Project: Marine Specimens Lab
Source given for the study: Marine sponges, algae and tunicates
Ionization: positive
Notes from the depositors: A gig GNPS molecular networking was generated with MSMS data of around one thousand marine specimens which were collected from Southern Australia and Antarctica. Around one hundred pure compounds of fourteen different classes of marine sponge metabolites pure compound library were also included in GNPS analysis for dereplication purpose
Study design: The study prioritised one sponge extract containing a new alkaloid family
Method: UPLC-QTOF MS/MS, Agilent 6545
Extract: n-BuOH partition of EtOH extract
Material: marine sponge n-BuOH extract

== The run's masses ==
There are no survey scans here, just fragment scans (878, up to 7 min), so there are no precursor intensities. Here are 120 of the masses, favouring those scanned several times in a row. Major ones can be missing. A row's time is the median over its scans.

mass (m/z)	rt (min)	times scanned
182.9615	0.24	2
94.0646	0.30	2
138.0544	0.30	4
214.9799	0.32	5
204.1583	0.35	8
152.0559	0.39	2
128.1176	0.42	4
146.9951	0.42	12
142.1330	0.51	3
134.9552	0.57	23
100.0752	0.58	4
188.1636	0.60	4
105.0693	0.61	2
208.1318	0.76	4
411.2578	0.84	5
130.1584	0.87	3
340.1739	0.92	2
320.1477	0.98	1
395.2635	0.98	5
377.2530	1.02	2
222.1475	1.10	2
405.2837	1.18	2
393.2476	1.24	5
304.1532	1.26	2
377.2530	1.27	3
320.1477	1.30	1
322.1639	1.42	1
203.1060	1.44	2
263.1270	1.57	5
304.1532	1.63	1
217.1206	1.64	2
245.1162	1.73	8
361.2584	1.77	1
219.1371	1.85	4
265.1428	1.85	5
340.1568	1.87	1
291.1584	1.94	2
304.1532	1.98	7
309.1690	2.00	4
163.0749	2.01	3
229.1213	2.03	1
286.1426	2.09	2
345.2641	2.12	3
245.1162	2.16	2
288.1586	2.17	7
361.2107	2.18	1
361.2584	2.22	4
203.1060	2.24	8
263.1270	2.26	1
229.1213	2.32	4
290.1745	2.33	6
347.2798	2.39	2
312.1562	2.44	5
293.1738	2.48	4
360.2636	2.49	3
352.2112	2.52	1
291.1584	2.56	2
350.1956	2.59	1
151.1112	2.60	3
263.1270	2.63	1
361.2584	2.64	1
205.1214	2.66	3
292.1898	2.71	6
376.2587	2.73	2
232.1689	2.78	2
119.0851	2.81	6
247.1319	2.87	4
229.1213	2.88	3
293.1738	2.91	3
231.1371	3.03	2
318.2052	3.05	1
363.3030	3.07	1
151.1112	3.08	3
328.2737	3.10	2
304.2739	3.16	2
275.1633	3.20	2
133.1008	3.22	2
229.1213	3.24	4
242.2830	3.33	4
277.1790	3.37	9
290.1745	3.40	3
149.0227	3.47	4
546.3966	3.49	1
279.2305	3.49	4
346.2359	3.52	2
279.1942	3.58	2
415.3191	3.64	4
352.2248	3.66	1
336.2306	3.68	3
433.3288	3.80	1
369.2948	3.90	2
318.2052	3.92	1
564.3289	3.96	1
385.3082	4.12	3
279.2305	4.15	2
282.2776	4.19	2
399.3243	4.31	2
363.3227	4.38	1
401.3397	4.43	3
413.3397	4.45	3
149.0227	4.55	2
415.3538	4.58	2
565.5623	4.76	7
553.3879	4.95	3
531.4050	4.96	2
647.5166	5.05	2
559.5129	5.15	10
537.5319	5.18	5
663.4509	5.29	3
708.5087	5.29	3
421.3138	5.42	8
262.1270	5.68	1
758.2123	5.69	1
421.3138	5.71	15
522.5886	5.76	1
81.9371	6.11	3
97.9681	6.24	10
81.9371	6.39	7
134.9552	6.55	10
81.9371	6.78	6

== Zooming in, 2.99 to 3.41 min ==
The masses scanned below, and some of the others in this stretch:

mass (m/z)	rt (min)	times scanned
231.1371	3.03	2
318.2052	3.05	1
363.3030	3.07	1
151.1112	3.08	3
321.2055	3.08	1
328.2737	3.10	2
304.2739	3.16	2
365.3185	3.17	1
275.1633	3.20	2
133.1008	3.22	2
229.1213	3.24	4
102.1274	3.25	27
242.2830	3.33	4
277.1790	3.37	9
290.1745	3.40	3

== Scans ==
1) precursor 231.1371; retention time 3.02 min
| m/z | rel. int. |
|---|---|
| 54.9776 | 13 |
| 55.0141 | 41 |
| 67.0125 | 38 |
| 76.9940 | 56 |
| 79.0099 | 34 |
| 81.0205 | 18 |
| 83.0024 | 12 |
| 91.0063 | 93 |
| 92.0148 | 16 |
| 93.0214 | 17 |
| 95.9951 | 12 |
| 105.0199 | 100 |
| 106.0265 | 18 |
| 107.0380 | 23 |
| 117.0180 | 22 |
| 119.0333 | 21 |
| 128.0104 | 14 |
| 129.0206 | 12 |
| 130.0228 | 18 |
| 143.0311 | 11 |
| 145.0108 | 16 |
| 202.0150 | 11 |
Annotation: Best ion formula, uncertain: C15H19O2+. This ion alone may not settle the call. Much of the strong signal is not assigned to this ion.

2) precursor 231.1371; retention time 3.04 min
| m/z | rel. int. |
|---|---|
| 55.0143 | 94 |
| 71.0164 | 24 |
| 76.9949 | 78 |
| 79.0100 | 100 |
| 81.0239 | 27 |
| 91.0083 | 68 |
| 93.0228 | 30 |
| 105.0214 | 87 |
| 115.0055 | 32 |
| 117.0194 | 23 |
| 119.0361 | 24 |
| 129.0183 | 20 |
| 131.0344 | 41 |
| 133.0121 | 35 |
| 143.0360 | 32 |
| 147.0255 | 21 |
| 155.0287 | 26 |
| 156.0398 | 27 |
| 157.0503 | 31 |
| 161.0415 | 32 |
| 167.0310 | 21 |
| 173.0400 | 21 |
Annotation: Best ion formula, uncertain: C15H19O2+. This spectrum alone may not be enough to confirm it. Much of the strong signal is not assigned to this ion.

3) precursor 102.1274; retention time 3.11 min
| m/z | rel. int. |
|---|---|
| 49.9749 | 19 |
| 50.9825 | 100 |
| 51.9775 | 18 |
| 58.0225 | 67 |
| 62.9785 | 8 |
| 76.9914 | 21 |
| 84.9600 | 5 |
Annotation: Best ion formula, uncertain: C6H16N+. Much of the strong signal is not assigned to this ion.

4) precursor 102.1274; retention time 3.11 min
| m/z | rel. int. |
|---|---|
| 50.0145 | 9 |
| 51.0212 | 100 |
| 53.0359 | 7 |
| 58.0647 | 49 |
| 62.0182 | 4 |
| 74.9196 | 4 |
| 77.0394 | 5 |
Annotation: Ion formula C6H16N+; adduct and structure open. This scan alone may not settle the call. Much of the strong signal is not assigned to this ion.

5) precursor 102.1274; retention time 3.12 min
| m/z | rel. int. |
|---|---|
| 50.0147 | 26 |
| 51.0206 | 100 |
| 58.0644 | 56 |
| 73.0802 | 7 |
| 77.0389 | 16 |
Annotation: Ion formula C6H16N+; adduct and structure open. This scan alone may not settle the call. Much of the strong signal is not assigned to this ion.

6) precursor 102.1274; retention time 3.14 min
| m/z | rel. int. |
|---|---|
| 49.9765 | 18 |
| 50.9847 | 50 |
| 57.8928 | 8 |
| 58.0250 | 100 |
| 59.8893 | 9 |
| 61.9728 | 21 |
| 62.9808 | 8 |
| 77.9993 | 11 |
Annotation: Best ion formula, uncertain: C6H16N+. Much of the strong signal is not assigned to this ion.

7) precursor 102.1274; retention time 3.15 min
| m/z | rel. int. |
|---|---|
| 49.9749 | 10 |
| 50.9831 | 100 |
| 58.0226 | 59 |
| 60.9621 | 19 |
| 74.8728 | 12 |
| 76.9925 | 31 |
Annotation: Best ion formula, uncertain: C6H16N+. Much of the strong signal is not assigned to this ion.

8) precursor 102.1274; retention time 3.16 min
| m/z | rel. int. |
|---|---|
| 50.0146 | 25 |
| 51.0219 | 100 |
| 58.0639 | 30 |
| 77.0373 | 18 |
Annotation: C6H16N+; most likely C6H15N as [M+H]+. No structure assigned.

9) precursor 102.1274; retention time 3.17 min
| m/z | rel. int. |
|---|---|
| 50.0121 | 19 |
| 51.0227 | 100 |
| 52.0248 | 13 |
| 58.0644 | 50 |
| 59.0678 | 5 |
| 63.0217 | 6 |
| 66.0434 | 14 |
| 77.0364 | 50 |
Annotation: Ion formula C6H16N+; adduct and structure open. This scan alone may not settle the call.

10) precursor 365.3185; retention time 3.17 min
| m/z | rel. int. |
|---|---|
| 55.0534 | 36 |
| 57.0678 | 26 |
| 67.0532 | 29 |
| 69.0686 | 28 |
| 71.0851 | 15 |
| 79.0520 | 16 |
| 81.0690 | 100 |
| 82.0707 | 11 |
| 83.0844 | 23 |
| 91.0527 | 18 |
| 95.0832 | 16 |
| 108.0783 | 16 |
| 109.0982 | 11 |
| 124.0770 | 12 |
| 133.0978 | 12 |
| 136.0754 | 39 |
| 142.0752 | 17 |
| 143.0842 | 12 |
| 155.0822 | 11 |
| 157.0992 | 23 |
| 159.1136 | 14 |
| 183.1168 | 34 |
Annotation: C27H41+; most likely C27H44O2 as [M+H-2H2O]+. No structure assigned. (p = 0.79). Likely class: Steroids and steroid derivatives.
Annotated peaks: 55.0534 C4H7+; 67.0532 C5H7+; 69.0686 C5H9+; 71.0851 C5H11+; 81.0690 C6H9+; 83.0844 C6H11+; 91.0527 C7H7+; 143.0842 C11H11+; 183.1168 C14H15+

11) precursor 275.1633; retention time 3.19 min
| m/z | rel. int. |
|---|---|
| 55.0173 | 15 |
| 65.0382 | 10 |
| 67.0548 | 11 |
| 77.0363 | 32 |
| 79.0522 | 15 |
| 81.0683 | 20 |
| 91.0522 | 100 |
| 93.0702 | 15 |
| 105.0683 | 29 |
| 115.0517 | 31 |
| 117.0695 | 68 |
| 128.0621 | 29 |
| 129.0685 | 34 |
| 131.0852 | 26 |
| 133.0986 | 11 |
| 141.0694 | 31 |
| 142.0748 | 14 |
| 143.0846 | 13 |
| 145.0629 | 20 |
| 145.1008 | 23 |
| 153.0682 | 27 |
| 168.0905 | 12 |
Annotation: Best ion formula, uncertain: C17H23O3+. (p = 0.65).
Annotated peaks: 55.0173 C3H3O+; 65.0382 C5H5+; 67.0548 C5H7+; 81.0683 C6H9+; 93.0702 C7H9+; 105.0683 C8H9+; 117.0695 C9H9+; 129.0685 C10H9+; 131.0852 C10H11+; 141.0694 C11H9+; 143.0846 C11H11+; 145.1008 C11H13+

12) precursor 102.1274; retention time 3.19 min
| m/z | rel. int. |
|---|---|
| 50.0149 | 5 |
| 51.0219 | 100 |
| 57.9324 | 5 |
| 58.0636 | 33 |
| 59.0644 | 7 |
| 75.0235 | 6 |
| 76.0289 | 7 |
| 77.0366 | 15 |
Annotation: C6H16N+; most likely C6H15N as [M+H]+. No structure assigned.

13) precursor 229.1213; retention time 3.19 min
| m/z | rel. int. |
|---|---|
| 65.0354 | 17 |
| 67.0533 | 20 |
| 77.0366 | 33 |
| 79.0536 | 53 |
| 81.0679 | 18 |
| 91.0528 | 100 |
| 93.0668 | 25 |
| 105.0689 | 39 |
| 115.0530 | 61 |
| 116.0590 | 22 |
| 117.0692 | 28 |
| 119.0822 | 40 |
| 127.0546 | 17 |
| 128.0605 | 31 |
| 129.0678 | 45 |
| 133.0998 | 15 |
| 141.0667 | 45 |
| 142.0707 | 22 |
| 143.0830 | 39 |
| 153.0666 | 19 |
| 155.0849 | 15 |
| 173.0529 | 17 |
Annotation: Ion formula C15H17O2+; adduct and structure open. This scan alone may not settle the call. Much of the strong signal is not assigned to this ion.

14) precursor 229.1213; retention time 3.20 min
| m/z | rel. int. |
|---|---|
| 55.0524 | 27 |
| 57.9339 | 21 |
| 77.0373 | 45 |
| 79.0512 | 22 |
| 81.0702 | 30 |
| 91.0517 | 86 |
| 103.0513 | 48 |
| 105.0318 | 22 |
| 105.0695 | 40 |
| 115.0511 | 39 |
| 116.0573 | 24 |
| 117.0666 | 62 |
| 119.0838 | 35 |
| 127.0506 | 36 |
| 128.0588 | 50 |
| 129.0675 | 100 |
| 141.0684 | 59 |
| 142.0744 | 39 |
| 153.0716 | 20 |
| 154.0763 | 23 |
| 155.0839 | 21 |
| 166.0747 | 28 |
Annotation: Best ion formula, uncertain: C15H17O2+. Much of the strong signal is not assigned to this ion.

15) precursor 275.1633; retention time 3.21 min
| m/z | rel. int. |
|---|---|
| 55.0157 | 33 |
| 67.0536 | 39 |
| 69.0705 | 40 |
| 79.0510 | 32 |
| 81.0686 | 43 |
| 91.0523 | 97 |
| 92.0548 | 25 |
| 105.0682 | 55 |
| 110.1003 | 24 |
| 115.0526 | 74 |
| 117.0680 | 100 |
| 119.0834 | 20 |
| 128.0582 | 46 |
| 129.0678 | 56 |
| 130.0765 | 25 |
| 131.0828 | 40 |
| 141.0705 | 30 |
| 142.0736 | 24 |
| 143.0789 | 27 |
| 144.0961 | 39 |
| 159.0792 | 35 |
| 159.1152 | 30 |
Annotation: By mass alone: 141.0705 C11H9+, 69.0705 C5H9+. Formula: undetermined. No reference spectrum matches.

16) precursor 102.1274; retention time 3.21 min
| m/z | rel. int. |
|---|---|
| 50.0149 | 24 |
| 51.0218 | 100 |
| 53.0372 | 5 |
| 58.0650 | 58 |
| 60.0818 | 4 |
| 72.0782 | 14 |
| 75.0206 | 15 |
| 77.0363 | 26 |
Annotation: C6H16N+; most likely C6H15N as [M+H]+. No structure assigned.

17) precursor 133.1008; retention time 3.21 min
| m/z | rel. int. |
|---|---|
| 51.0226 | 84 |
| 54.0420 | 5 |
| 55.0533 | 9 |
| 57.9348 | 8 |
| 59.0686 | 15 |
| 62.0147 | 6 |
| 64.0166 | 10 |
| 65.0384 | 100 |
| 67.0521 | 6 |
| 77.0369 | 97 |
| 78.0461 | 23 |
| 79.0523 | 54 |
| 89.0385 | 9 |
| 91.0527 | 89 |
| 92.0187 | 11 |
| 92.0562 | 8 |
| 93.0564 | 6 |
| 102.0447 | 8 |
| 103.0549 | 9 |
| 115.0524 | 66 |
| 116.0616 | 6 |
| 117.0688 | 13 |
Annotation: Ion formula C10H13+; adduct and structure open. (p = 0.99).
Annotated peaks: 51.0226 C4H3+ (loss of C6H10); 55.0533 C4H7+ (loss of C6H6); 65.0384 C5H5+ (loss of C5H8); 89.0385 C7H5+ (loss of C3H8); 91.0527 C7H7+ (loss of C3H6); 103.0549 C8H7+ (loss of C2H6); 117.0688 C9H9+ (loss of CH4)

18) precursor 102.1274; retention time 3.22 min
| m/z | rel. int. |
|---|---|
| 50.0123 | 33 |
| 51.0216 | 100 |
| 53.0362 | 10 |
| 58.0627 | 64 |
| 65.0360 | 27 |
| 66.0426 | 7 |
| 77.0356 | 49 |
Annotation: Ion formula C6H16N+; adduct and structure open. This scan alone may not settle the call. Much of the strong signal is not assigned to this ion.

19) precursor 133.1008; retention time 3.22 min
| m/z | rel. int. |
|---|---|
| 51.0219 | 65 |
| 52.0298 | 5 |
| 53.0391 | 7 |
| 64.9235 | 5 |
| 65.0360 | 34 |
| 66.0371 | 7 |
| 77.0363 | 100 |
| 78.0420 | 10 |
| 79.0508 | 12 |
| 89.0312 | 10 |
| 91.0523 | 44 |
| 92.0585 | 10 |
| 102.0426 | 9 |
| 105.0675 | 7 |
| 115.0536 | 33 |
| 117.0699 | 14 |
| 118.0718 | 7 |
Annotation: Best ion formula, uncertain: C10H13+. This spectrum alone may not be enough to confirm it. Much of the strong signal is not assigned to this ion.

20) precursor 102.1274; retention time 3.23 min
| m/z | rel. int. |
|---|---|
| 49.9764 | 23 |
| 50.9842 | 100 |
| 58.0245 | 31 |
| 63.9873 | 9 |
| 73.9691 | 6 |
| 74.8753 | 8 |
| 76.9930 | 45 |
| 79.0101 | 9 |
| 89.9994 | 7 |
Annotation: Best ion formula, uncertain: C6H16N+. Much of the strong signal is not assigned to this ion.

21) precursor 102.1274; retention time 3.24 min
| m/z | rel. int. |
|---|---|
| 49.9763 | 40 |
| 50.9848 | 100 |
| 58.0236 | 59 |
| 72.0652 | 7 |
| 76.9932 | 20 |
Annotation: Best ion formula, uncertain: C6H16N+. Much of the strong signal is not assigned to this ion.

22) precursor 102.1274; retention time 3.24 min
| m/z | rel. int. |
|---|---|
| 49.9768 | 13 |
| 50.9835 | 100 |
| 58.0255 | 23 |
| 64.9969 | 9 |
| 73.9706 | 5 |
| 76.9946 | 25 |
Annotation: Best ion formula, uncertain: C6H16N+. Much of the strong signal is not assigned to this ion.

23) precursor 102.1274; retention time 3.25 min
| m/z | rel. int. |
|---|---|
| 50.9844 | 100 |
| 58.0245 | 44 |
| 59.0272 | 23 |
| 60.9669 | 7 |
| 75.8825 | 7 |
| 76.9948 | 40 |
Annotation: Best ion formula, uncertain: C6H16N+. Much of the strong signal is not assigned to this ion.

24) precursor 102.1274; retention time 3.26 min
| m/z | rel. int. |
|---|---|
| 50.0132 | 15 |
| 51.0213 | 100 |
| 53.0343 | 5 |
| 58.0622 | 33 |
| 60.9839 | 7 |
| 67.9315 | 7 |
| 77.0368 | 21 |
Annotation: Ion formula C6H16N+; adduct and structure open. This scan alone may not settle the call. Much of the strong signal is not assigned to this ion.

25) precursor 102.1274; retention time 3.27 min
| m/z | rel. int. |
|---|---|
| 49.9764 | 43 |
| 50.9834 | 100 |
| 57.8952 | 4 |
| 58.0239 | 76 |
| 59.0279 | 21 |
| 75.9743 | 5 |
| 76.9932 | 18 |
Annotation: Best ion formula, uncertain: C6H16N+. Much of the strong signal is not assigned to this ion.

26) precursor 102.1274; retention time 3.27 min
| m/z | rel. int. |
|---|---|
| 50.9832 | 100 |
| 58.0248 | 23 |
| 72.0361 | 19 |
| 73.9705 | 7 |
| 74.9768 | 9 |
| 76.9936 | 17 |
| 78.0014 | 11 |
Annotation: Best ion formula, uncertain: C6H16N+. Much of the strong signal is not assigned to this ion.

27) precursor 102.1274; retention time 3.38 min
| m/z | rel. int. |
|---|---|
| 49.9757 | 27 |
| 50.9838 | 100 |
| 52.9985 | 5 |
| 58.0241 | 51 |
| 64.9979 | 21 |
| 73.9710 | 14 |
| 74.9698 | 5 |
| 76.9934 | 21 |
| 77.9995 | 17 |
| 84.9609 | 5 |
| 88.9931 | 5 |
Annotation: Best ion formula, uncertain: C6H16N+. Much of the strong signal is not assigned to this ion.

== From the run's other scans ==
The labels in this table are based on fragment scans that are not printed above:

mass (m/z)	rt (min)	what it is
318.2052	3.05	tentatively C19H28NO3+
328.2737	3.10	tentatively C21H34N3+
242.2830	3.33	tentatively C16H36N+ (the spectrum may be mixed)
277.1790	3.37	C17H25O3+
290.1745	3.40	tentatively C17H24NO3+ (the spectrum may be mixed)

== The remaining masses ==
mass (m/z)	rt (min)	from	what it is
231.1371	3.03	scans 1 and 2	tentatively C15H19O2+ (the spectrum may be mixed)
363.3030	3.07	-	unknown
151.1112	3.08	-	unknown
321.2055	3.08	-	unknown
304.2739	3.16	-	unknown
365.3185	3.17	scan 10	probably C27H44O2 [M+H-2H2O]+
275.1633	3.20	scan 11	tentatively C17H23O3+
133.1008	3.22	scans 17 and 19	C10H13+
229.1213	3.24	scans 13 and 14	probably C15H17O2+ (the spectrum may be mixed)
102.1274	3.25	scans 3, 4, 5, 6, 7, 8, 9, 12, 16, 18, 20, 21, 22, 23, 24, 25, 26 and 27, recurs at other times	probably C6H15N [M+H]+ (perhaps background, or a peak's tail)